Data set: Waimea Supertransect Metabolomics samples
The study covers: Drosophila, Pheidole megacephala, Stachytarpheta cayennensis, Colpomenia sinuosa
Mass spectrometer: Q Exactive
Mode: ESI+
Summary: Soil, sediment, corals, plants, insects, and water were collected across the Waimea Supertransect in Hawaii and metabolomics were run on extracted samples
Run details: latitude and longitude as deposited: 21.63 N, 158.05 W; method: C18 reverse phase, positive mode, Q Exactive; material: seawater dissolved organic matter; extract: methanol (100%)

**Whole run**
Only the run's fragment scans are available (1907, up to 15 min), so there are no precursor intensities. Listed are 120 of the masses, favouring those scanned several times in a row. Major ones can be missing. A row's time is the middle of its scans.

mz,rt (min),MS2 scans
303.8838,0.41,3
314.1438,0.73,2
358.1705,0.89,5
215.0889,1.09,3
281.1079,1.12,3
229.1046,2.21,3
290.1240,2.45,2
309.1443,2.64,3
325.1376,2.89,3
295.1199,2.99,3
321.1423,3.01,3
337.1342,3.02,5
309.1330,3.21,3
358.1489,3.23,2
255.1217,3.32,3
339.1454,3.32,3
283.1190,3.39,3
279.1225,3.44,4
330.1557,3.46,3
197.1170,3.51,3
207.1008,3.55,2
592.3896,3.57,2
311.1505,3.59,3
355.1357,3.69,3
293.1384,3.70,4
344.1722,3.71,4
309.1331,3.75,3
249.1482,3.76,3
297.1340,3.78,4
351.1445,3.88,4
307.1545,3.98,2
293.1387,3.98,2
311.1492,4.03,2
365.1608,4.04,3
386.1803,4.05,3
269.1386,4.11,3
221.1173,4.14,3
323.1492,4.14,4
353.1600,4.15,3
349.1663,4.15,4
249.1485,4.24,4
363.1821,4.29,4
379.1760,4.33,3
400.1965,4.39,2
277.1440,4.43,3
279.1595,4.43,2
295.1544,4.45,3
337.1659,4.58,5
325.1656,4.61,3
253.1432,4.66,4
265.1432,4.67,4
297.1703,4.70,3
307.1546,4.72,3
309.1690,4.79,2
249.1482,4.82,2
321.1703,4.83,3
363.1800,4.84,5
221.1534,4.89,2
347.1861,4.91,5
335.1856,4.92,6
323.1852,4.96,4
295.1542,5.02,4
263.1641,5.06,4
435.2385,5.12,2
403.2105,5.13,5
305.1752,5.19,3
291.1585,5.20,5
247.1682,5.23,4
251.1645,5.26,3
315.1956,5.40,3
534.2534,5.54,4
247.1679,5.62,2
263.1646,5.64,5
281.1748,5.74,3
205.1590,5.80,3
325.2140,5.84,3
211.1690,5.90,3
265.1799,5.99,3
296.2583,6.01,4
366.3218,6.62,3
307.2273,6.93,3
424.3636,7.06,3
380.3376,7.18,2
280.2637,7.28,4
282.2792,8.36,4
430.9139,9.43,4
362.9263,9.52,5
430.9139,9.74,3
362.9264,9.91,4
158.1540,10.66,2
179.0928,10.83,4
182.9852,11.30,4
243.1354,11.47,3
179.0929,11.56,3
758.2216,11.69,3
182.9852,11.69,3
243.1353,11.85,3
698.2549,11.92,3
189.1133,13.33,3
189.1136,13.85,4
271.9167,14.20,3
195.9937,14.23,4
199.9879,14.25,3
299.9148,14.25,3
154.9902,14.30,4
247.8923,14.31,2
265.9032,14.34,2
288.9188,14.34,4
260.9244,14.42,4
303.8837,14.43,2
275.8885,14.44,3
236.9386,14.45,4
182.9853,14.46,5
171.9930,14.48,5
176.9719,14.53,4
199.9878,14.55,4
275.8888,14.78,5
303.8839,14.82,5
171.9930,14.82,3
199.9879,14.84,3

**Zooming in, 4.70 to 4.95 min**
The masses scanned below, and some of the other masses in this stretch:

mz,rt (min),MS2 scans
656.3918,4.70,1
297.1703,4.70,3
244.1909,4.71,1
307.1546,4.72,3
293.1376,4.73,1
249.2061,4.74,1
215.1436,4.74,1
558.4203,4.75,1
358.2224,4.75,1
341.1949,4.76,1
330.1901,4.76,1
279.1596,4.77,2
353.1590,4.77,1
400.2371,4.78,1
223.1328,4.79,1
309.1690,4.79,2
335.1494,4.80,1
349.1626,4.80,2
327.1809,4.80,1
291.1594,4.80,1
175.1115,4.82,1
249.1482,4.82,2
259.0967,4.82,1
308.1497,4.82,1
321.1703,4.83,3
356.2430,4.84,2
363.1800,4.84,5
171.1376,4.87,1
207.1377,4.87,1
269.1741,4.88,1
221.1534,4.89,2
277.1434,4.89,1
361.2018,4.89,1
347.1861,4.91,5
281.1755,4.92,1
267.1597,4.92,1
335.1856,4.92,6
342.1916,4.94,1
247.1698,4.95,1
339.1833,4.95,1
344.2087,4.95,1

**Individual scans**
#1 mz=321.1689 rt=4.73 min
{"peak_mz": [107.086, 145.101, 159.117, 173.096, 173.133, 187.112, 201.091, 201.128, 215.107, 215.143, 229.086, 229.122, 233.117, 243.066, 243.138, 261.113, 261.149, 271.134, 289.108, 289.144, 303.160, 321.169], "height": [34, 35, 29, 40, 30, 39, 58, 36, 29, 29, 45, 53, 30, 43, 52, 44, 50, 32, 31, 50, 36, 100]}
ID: Composition C18H25O5+; not identified further.
Peaks: 321.169: C18H25O5+ precursor | 303.160: C18H23O4+ (loss of H2O) | 289.144: C17H21O4+ (loss of CH4O) | 271.134: C17H19O3+ | 261.149: C16H21O3+ (loss of C2H4O2) | 261.113: C15H17O4+ (loss of C3H8O) | 243.138: C16H19O2+ (loss of C2H6O3) | 233.117: C14H17O3+ (loss of C4H8O2) | 215.107: C14H15O2+ | 201.128: C14H17O+ | 201.091: C13H13O2+ | 187.112: C13H15O+ | 173.133: C13H17+ | 173.096: C12H13O+ | 159.117: C12H15+ | 145.101: C11H13+ | 107.086: C8H11+

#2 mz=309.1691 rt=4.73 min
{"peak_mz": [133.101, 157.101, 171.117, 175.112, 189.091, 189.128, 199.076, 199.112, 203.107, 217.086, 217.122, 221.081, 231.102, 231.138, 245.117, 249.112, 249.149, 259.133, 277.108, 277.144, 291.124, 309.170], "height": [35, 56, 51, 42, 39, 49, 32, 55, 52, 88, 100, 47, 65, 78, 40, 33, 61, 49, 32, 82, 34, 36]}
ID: Composition C17H25O5+; not identified further.
Peaks: 309.170: C17H25O5+ precursor | 277.144: C16H21O4+ (loss of CH4O) | 259.133: C16H19O3+ | 249.149: C15H21O3+ (loss of C2H4O2) | 231.102: C14H15O3+ | 221.081: C12H13O4+ (loss of C5H12O) | 203.107: C13H15O2+ | 199.112: C14H15O+ | 189.128: C13H17O+ | 189.091: C12H13O2+ | 175.112: C12H15O+ | 171.117: C13H15+ | 157.101: C12H13+ | 133.101: C10H13+

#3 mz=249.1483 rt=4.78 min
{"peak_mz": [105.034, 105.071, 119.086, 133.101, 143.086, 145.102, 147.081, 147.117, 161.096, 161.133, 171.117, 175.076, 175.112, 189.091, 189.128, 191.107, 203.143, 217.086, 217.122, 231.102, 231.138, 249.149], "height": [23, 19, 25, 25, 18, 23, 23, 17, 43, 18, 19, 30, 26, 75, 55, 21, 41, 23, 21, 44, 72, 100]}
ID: Composition C15H21O3+; not identified further.
Peaks: 249.149: C15H21O3+ precursor | 231.138: C15H19O2+ (loss of H2O) | 203.143: C14H19O+ (loss of CH2O2) | 191.107: C12H15O2+ (loss of C3H6O) | 189.128: C13H17O+ (loss of C2H4O2) | 189.091: C12H13O2+ (loss of C3H8O) | 175.112: C12H15O+ (loss of C3H6O2) | 175.076: C11H11O2+ (loss of C4H10O) | 171.117: C13H15+ (loss of C2H6O3) | 161.133: C12H17+ (loss of C3H4O3) | 161.096: C11H13O+ (loss of C4H8O2) | 147.117: C11H15+ | 147.081: C10H11O+ | 145.102: C11H13+ | 143.086: C11H11+ | 133.101: C10H13+ | 119.086: C9H11+ | 105.071: C8H9+ | 105.034: C7H5O+

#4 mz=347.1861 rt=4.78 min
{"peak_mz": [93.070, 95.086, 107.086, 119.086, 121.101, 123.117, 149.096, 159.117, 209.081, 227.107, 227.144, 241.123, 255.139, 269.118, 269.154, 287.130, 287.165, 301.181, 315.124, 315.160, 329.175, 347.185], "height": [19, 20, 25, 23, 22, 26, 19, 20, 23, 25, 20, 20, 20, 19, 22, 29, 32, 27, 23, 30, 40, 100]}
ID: Composition C20H27O5+; not identified further.
Peaks: 347.185: C20H27O5+ precursor | 329.175: C20H25O4+ (loss of H2O) | 315.160: C19H23O4+ (loss of CH4O) | 301.181: C19H25O3+ (loss of CH2O2) | 287.165: C18H23O3+ (loss of C2H4O2) | 287.130: C17H19O4+ (loss of C3H8O) | 269.154: C18H21O2+ (loss of C2H6O3) | 269.118: C17H17O3+ | 255.139: C17H19O2+ (loss of C3H8O3) | 241.123: C16H17O2+ | 227.144: C16H19O+ | 227.107: C15H15O2+ | 209.081: C11H13O4+ | 159.117: C12H15+ | 149.096: C10H13O+ | 123.117: C9H15+ | 121.101: C9H13+ | 119.086: C9H11+ | 107.086: C8H11+ | 95.086: C7H11+ | 93.070: C7H9+

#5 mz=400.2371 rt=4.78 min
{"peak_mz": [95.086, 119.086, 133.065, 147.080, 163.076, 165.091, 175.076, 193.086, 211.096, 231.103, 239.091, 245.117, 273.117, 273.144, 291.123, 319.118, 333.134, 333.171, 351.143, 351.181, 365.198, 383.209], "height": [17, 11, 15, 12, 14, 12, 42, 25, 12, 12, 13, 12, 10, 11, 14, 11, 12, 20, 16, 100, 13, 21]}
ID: By mass alone: 119.086 C9H11+, 95.086 C7H11+. No formula scored well. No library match.

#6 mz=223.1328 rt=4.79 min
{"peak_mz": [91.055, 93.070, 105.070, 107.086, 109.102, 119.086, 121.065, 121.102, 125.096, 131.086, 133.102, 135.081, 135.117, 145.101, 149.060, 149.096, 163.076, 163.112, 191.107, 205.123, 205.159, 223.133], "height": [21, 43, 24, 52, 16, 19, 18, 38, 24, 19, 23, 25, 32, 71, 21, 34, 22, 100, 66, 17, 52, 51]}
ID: Composition C13H19O3+; not identified further.
Peaks: 223.133: C13H19O3+ precursor | 205.123: C13H17O2+ (loss of H2O) | 191.107: C12H15O2+ (loss of CH4O) | 163.112: C11H15O+ (loss of C2H4O2) | 163.076: C10H11O2+ (loss of C3H8O) | 149.096: C10H13O+ (loss of C3H6O2) | 149.060: C9H9O2+ (loss of C4H10O) | 145.101: C11H13+ (loss of C2H6O3) | 135.117: C10H15+ (loss of C3H4O3) | 135.081: C9H11O+ (loss of C4H8O2) | 133.102: C10H13+ (loss of C3H6O3) | 131.086: C10H11+ (loss of C3H8O3) | 125.096: C8H13O+ (loss of C5H6O2) | 121.102: C9H13+ | 121.065: C8H9O+ | 119.086: C9H11+ | 109.102: C8H13+ | 107.086: C8H11+ | 105.070: C8H9+ | 93.070: C7H9+ | 91.055: C7H7+

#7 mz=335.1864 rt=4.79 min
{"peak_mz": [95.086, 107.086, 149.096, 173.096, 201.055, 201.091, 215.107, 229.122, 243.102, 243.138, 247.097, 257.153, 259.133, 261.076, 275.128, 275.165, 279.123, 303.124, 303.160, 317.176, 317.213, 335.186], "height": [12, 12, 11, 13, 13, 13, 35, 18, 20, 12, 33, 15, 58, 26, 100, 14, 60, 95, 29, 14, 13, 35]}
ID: Composition C19H27O5+; not identified further.
Peaks: 335.186: C19H27O5+ precursor | 317.176: C19H25O4+ (loss of H2O) | 303.160: C18H23O4+ (loss of CH4O) | 279.123: C15H19O5+ (loss of C4H8) | 275.165: C17H23O3+ (loss of C2H4O2) | 275.128: C16H19O4+ (loss of C3H8O) | 259.133: C16H19O3+ (loss of C3H8O2) | 247.097: C14H15O4+ (loss of C5H12O) | 243.138: C16H19O2+ (loss of C3H8O3) | 215.107: C14H15O2+ | 201.091: C13H13O2+ | 173.096: C12H13O+ | 149.096: C10H13O+ | 107.086: C8H11+ | 95.086: C7H11+

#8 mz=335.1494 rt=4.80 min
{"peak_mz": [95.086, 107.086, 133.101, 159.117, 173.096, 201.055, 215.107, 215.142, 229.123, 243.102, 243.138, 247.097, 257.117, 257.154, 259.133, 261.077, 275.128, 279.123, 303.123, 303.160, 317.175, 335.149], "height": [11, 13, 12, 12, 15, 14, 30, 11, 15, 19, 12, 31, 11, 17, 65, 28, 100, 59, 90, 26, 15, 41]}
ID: Composition C18H23O6+; not identified further.
Peaks: 335.149: C18H23O6+ precursor | 303.123: C17H19O5+ (loss of CH4O) | 279.123: C15H19O5+ (loss of C3H4O) | 275.128: C16H19O4+ (loss of C2H4O2) | 261.077: C14H13O5+ (loss of C4H10O) | 259.133: C16H19O3+ (loss of C2H4O3) | 257.154: C17H21O2+ (loss of CH2O4) | 247.097: C14H15O4+ (loss of C4H8O2) | 243.138: C16H19O2+ (loss of C2H4O4) | 243.102: C15H15O3+ (loss of C3H8O3) | 229.123: C15H17O2+ | 215.107: C14H15O2+ | 201.055: C12H9O3+ | 173.096: C12H13O+ | 159.117: C12H15+ | 133.101: C10H13+ | 107.086: C8H11+ | 95.086: C7H11+

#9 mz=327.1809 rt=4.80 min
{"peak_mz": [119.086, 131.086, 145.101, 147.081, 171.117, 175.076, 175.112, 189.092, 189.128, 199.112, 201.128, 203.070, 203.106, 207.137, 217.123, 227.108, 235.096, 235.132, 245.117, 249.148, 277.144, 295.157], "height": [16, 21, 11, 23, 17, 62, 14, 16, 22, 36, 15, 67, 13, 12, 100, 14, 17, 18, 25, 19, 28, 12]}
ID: Tentative composition C17H27O6+. Another ion of the same compound would help confirm this.
Peaks: 277.144: C16H21O4+ | 245.117: C15H17O3+ | 227.108: C15H15O2+ | 217.123: C14H17O2+ | 201.128: C14H17O+ | 199.112: C14H15O+ | 189.128: C13H17O+ | 175.112: C12H15O+ | 175.076: C11H11O2+ | 171.117: C13H15+ | 147.081: C10H11O+ | 145.101: C11H13+ | 131.086: C10H11+ | 119.086: C9H11+

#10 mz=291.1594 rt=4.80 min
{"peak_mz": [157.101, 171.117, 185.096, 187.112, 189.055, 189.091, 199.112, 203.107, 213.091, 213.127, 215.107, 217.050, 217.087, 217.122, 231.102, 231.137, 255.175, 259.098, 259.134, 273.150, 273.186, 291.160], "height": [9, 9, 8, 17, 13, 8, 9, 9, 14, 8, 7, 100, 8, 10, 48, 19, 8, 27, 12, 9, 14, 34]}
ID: Composition C17H23O4+; not identified further.

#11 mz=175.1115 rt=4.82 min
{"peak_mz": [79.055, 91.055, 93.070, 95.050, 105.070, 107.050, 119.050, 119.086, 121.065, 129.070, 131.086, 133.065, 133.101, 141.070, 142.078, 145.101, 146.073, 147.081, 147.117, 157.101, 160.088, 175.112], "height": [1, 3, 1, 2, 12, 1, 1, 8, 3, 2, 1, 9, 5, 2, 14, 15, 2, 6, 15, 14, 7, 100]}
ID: Composition C12H15O+; not identified further.
Peaks: 175.112: C12H15O+ precursor | 160.088: C11H12O+• | 157.101: C12H13+ (loss of H2O) | 147.117: C11H15+ (loss of CO) | 147.081: C10H11O+ (loss of C2H4) | 146.073: C10H10O+• | 145.101: C11H13+ (loss of CH2O) | 142.078: C11H10+• | 141.070: C11H9+ | 133.101: C10H13+ (loss of C2H2O) | 133.065: C9H9O+ (loss of C3H6) | 131.086: C10H11+ (loss of C2H4O) | 129.070: C10H9+ (loss of C2H6O) | 121.065: C8H9O+ (loss of C4H6) | 119.086: C9H11+ (loss of C3H4O) | 119.050: C8H7O+ (loss of C4H8) | 107.050: C7H7O+ (loss of C5H8) | 105.070: C8H9+ (loss of C4H6O) | 95.050: C6H7O+ (loss of C6H8) | 93.070: C7H9+ (loss of C5H6O) | 91.055: C7H7+ (loss of C5H8O) | 79.055: C6H7+ (loss of C6H8O)

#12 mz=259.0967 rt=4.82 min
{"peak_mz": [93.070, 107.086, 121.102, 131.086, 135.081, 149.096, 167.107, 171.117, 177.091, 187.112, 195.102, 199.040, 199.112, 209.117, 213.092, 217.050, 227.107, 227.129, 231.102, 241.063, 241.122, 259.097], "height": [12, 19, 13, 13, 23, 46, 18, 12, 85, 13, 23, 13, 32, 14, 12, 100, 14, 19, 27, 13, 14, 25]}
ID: Composition C15H15O4+; not identified further.
Peaks: 259.097: C15H15O4+ precursor | 231.102: C14H15O3+ (loss of CO) | 217.050: C12H9O4+ (loss of C3H6) | 213.092: C14H13O2+ (loss of CH2O2) | 199.040: C12H7O3+ (loss of C3H8O) | 187.112: C13H15O+ (loss of C2O3) | 177.091: C11H13O2+ (loss of C4H2O2) | 171.117: C13H15+ (loss of C2O4) | 135.081: C9H11O+ | 131.086: C10H11+ | 107.086: C8H11+ | 93.070: C7H9+

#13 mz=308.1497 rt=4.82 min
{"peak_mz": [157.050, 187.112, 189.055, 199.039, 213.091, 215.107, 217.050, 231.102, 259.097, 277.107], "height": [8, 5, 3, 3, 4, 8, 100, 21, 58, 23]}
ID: Tentative composition C16H22NO5+.
Peaks: 277.107: C15H17O5+ (loss of CH5N) | 259.097: C15H15O4+ | 231.102: C14H15O3+ (loss of C2H7NO2) | 215.107: C14H15O2+ (loss of C2H7NO3) | 213.091: C14H13O2+ | 187.112: C13H15O+ | 157.050: C7H9O4+

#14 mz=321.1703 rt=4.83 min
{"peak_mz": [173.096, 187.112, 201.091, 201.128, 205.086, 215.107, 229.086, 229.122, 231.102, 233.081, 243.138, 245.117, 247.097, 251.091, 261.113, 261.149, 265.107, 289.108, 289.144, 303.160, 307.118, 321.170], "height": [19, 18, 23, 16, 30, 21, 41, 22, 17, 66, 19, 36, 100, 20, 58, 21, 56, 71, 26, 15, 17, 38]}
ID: Tentative composition C18H25O5+.
Peaks: 321.170: C18H25O5+ precursor | 303.160: C18H23O4+ (loss of H2O) | 289.144: C17H21O4+ (loss of CH4O) | 265.107: C14H17O5+ (loss of C4H8) | 261.149: C16H21O3+ (loss of C2H4O2) | 261.113: C15H17O4+ (loss of C3H8O) | 247.097: C14H15O4+ (loss of C4H10O) | 245.117: C15H17O3+ (loss of C3H8O2) | 233.081: C13H13O4+ (loss of C5H12O) | 215.107: C14H15O2+ | 205.086: C12H13O3+ | 201.128: C14H17O+ | 201.091: C13H13O2+ | 187.112: C13H15O+ | 173.096: C12H13O+

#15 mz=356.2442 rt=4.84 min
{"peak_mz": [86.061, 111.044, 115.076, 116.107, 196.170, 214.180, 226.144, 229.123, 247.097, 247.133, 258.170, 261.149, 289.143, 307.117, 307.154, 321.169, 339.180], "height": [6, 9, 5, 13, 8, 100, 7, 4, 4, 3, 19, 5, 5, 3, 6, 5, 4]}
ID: Tentative composition C19H34NO5+.
Peaks: 261.149: C16H21O3+ | 258.170: C13H24NO4+ (loss of C6H10O) | 226.144: C12H20NO3+ | 214.180: C12H24NO2+ | 196.170: C12H22NO+ | 116.107: C6H14NO+ | 115.076: C6H11O2+ | 111.044: C6H7O2+ | 86.061: C4H8NO+

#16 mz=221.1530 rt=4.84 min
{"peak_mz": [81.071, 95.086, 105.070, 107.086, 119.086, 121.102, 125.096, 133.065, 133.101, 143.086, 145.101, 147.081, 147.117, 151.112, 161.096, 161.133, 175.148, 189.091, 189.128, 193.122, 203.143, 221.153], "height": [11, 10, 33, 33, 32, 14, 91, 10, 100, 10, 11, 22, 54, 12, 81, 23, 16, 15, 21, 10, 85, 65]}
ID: Composition C14H21O2+; not identified further.
Peaks: 221.153: C14H21O2+ precursor | 203.143: C14H19O+ (loss of H2O) | 193.122: C12H17O2+ (loss of C2H4) | 189.128: C13H17O+ (loss of CH4O) | 175.148: C13H19+ (loss of CH2O2) | 161.133: C12H17+ (loss of C2H4O2) | 161.096: C11H13O+ (loss of C3H8O) | 151.112: C10H15O+ (loss of C4H6O) | 147.117: C11H15+ (loss of C3H6O2) | 147.081: C10H11O+ (loss of C4H10O) | 145.101: C11H13+ (loss of C3H8O2) | 143.086: C11H11+ | 133.101: C10H13+ (loss of C4H8O2) | 133.065: C9H9O+ (loss of C5H12O) | 125.096: C8H13O+ (loss of C6H8O) | 121.102: C9H13+ | 119.086: C9H11+ | 107.086: C8H11+ | 105.070: C8H9+ | 95.086: C7H11+ | 81.071: C6H9+

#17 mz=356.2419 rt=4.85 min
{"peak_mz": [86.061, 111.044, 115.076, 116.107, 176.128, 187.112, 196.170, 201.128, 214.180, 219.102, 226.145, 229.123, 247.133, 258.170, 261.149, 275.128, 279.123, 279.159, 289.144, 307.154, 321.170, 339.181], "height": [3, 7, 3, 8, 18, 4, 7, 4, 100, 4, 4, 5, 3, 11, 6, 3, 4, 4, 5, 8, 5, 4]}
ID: Tentative composition C19H34NO5+.
Peaks: 279.159: C16H23O4+ | 261.149: C16H21O3+ | 258.170: C13H24NO4+ (loss of C6H10O) | 214.180: C12H24NO2+ | 196.170: C12H22NO+ | 176.128: C8H18NO3+ | 116.107: C6H14NO+ | 111.044: C6H7O2+

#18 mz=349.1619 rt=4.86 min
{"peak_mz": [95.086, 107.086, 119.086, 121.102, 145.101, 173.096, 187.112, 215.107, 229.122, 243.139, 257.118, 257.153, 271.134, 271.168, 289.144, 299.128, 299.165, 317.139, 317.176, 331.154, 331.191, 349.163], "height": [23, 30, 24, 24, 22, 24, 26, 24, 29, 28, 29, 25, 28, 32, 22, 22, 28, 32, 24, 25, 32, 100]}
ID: Composition C17H26NaO6+; not identified further. Another ion of the same compound would help confirm this.
Peaks: 349.163: C17H26NaO6+ precursor | 331.154: C17H24NaO5+ (loss of H2O) | 289.144: C17H21O4+ | 271.168: C16H24NaO2+ (loss of CH2O4) | 271.134: C17H19O3+ | 257.153: C15H22NaO2+ (loss of C2H4O4) | 257.118: C16H17O3+ | 243.139: C16H19O2+ | 215.107: C14H15O2+ | 187.112: C13H15O+ | 173.096: C12H13O+ | 145.101: C11H13+ | 121.102: C9H13+ | 119.086: C9H11+ | 107.086: C8H11+ | 95.086: C7H11+

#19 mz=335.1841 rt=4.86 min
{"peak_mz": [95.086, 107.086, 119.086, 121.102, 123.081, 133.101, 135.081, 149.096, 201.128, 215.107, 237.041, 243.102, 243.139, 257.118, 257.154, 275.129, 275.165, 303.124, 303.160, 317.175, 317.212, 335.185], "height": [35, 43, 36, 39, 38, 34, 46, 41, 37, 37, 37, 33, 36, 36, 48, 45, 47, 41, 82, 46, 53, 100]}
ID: Composition C19H27O5+; not identified further.
Peaks: 335.185: C19H27O5+ precursor | 317.175: C19H25O4+ (loss of H2O) | 303.160: C18H23O4+ (loss of CH4O) | 275.165: C17H23O3+ (loss of C2H4O2) | 275.129: C16H19O4+ (loss of C3H8O) | 257.154: C17H21O2+ (loss of C2H6O3) | 257.118: C16H17O3+ | 243.139: C16H19O2+ (loss of C3H8O3) | 201.128: C14H17O+ | 149.096: C10H13O+ | 135.081: C9H11O+ | 133.101: C10H13+ | 123.081: C8H11O+ | 121.102: C9H13+ | 119.086: C9H11+ | 107.086: C8H11+ | 95.086: C7H11+

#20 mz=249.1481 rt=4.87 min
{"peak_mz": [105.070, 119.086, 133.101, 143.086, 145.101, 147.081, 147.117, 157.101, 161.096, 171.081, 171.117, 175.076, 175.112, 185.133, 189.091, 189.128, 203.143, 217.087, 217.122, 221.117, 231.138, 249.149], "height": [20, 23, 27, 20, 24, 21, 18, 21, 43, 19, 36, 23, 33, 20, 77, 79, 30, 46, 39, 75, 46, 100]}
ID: Composition C15H21O3+; not identified further.
Peaks: 249.149: C15H21O3+ precursor | 231.138: C15H19O2+ (loss of H2O) | 221.117: C13H17O3+ (loss of C2H4) | 203.143: C14H19O+ (loss of CH2O2) | 189.128: C13H17O+ (loss of C2H4O2) | 189.091: C12H13O2+ (loss of C3H8O) | 185.133: C14H17+ (loss of CH2O2 + H2O) | 175.112: C12H15O+ (loss of C3H6O2) | 175.076: C11H11O2+ (loss of C4H10O) | 171.117: C13H15+ (loss of C2H6O3) | 171.081: C12H11O+ | 161.096: C11H13O+ (loss of C4H8O2) | 157.101: C12H13+ (loss of C3H8O3) | 147.117: C11H15+ | 147.081: C10H11O+ | 145.101: C11H13+ | 143.086: C11H11+ | 133.101: C10H13+ | 119.086: C9H11+ | 105.070: C8H9+

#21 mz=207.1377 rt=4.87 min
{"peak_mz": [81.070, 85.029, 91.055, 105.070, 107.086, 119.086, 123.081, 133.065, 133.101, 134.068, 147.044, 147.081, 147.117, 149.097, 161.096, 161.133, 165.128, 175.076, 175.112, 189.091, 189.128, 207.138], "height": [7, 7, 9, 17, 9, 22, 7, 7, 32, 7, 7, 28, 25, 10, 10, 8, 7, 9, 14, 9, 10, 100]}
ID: Composition C13H19O2+; not identified further.
Peaks: 207.138: C13H19O2+ precursor | 189.128: C13H17O+ (loss of H2O) | 175.112: C12H15O+ (loss of CH4O) | 165.128: C11H17O+ (loss of C2H2O) | 161.133: C12H17+ (loss of CH2O2) | 161.096: C11H13O+ (loss of C2H6O) | 149.097: C10H13O+ (loss of C3H6O) | 147.117: C11H15+ (loss of C2H4O2) | 147.081: C10H11O+ (loss of C3H8O) | 133.101: C10H13+ (loss of C3H6O2) | 133.065: C9H9O+ (loss of C4H10O) | 123.081: C8H11O+ (loss of C5H8O) | 119.086: C9H11+ (loss of C4H8O2) | 107.086: C8H11+ | 105.070: C8H9+ | 91.055: C7H7+ | 85.029: C4H5O2+ | 81.070: C6H9+

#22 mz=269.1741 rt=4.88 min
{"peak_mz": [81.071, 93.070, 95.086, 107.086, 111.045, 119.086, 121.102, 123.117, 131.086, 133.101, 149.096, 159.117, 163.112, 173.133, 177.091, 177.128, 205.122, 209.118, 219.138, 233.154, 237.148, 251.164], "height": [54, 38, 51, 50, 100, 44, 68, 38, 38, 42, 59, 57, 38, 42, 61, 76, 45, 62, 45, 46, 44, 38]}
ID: Formula C15H24O4 ([M+H]+), rings plus double bonds: 4. No structure assigned.
Peaks: 251.164: C15H23O3+ (loss of H2O) | 233.154: C15H21O2+ (loss of 2 H2O) | 219.138: C14H19O2+ | 209.118: C12H17O3+ (loss of C3H8O) | 205.122: C13H17O2+ | 177.128: C12H17O+ (loss of C3H8O3) | 173.133: C13H17+ | 163.112: C11H15O+ | 159.117: C12H15+ | 149.096: C10H13O+ | 133.101: C10H13+ | 131.086: C10H11+ | 123.117: C9H15+ | 121.102: C9H13+ | 119.086: C9H11+ | 111.045: C6H7O2+ | 107.086: C8H11+ | 95.086: C7H11+ | 93.070: C7H9+ | 81.071: C6H9+

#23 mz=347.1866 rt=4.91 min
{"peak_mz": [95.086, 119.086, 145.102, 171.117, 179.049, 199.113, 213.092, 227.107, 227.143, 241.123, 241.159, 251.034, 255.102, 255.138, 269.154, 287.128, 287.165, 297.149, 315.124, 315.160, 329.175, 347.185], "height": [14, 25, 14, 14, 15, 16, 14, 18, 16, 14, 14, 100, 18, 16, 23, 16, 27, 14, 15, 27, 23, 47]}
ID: Composition C20H27O5+; not identified further.
Peaks: 347.185: C20H27O5+ precursor | 329.175: C20H25O4+ (loss of H2O) | 315.160: C19H23O4+ (loss of CH4O) | 297.149: C19H21O3+ | 287.165: C18H23O3+ (loss of C2H4O2) | 287.128: C17H19O4+ (loss of C3H8O) | 269.154: C18H21O2+ (loss of C2H6O3) | 241.159: C17H21O+ | 241.123: C16H17O2+ | 227.107: C15H15O2+ | 213.092: C14H13O2+ | 199.113: C14H15O+ | 179.049: C13H7O+ | 171.117: C13H15+ | 145.102: C11H13+ | 119.086: C9H11+ | 95.086: C7H11+

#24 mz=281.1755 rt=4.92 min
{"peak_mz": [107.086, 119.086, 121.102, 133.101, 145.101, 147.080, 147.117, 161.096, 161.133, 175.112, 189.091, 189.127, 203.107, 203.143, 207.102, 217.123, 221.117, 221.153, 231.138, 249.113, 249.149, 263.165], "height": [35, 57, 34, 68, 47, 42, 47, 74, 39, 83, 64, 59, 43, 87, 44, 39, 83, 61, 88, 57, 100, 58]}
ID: Composition C16H25O4+; not identified further.
Peaks: 263.165: C16H23O3+ (loss of H2O) | 249.149: C15H21O3+ (loss of CH4O) | 231.138: C15H19O2+ | 221.117: C13H17O3+ (loss of C3H8O) | 217.123: C14H17O2+ | 207.102: C12H15O3+ (loss of C4H10O) | 203.143: C14H19O+ (loss of C2H6O3) | 203.107: C13H15O2+ | 189.127: C13H17O+ (loss of C3H8O3) | 175.112: C12H15O+ | 161.133: C12H17+ | 161.096: C11H13O+ | 147.117: C11H15+ | 147.080: C10H11O+ | 145.101: C11H13+ | 133.101: C10H13+ | 121.102: C9H13+ | 119.086: C9H11+ | 107.086: C8H11+

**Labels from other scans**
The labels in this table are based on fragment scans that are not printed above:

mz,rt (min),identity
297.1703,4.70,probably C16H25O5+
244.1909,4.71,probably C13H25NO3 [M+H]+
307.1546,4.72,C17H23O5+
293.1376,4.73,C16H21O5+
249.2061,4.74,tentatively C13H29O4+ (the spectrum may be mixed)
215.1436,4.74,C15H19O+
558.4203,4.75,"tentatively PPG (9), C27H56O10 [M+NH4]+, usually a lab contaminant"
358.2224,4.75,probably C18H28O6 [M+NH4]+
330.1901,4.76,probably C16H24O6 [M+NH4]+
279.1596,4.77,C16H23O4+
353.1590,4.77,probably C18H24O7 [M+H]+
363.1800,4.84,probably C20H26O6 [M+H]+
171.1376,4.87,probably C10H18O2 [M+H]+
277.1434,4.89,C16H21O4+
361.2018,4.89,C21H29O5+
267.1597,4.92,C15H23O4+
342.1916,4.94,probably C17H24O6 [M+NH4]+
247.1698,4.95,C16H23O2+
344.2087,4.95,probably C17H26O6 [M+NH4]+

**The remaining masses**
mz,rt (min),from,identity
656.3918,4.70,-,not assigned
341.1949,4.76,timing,probably [M+H]+ of the molecule that gives 358.2224 (C18H28O6)
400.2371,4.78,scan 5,not assigned
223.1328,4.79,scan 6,C13H19O3+
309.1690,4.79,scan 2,C17H25O5+
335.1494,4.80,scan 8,C18H23O6+
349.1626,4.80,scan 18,probably C17H26NaO6+
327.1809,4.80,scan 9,tentatively C17H27O6+
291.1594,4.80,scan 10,probably C17H23O4+
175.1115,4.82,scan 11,C12H15O+
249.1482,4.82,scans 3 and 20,C15H21O3+
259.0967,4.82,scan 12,C15H15O4+
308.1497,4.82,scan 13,tentatively C16H22NO5+
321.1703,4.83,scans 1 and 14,C18H25O5+
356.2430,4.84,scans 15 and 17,tentatively C19H34NO5+
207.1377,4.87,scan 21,C13H19O2+
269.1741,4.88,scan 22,probably C15H24O4 [M+H]+
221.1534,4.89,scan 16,C14H21O2+
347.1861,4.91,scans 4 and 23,C20H27O5+
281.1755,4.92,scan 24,C16H25O4+
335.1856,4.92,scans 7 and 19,C19H27O5+
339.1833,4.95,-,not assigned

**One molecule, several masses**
- At 4.75 min, 2 masses probably come from one molecule, C18H28O6: 358.2224 [M+NH4]+ and 341.1949 [M+H]+.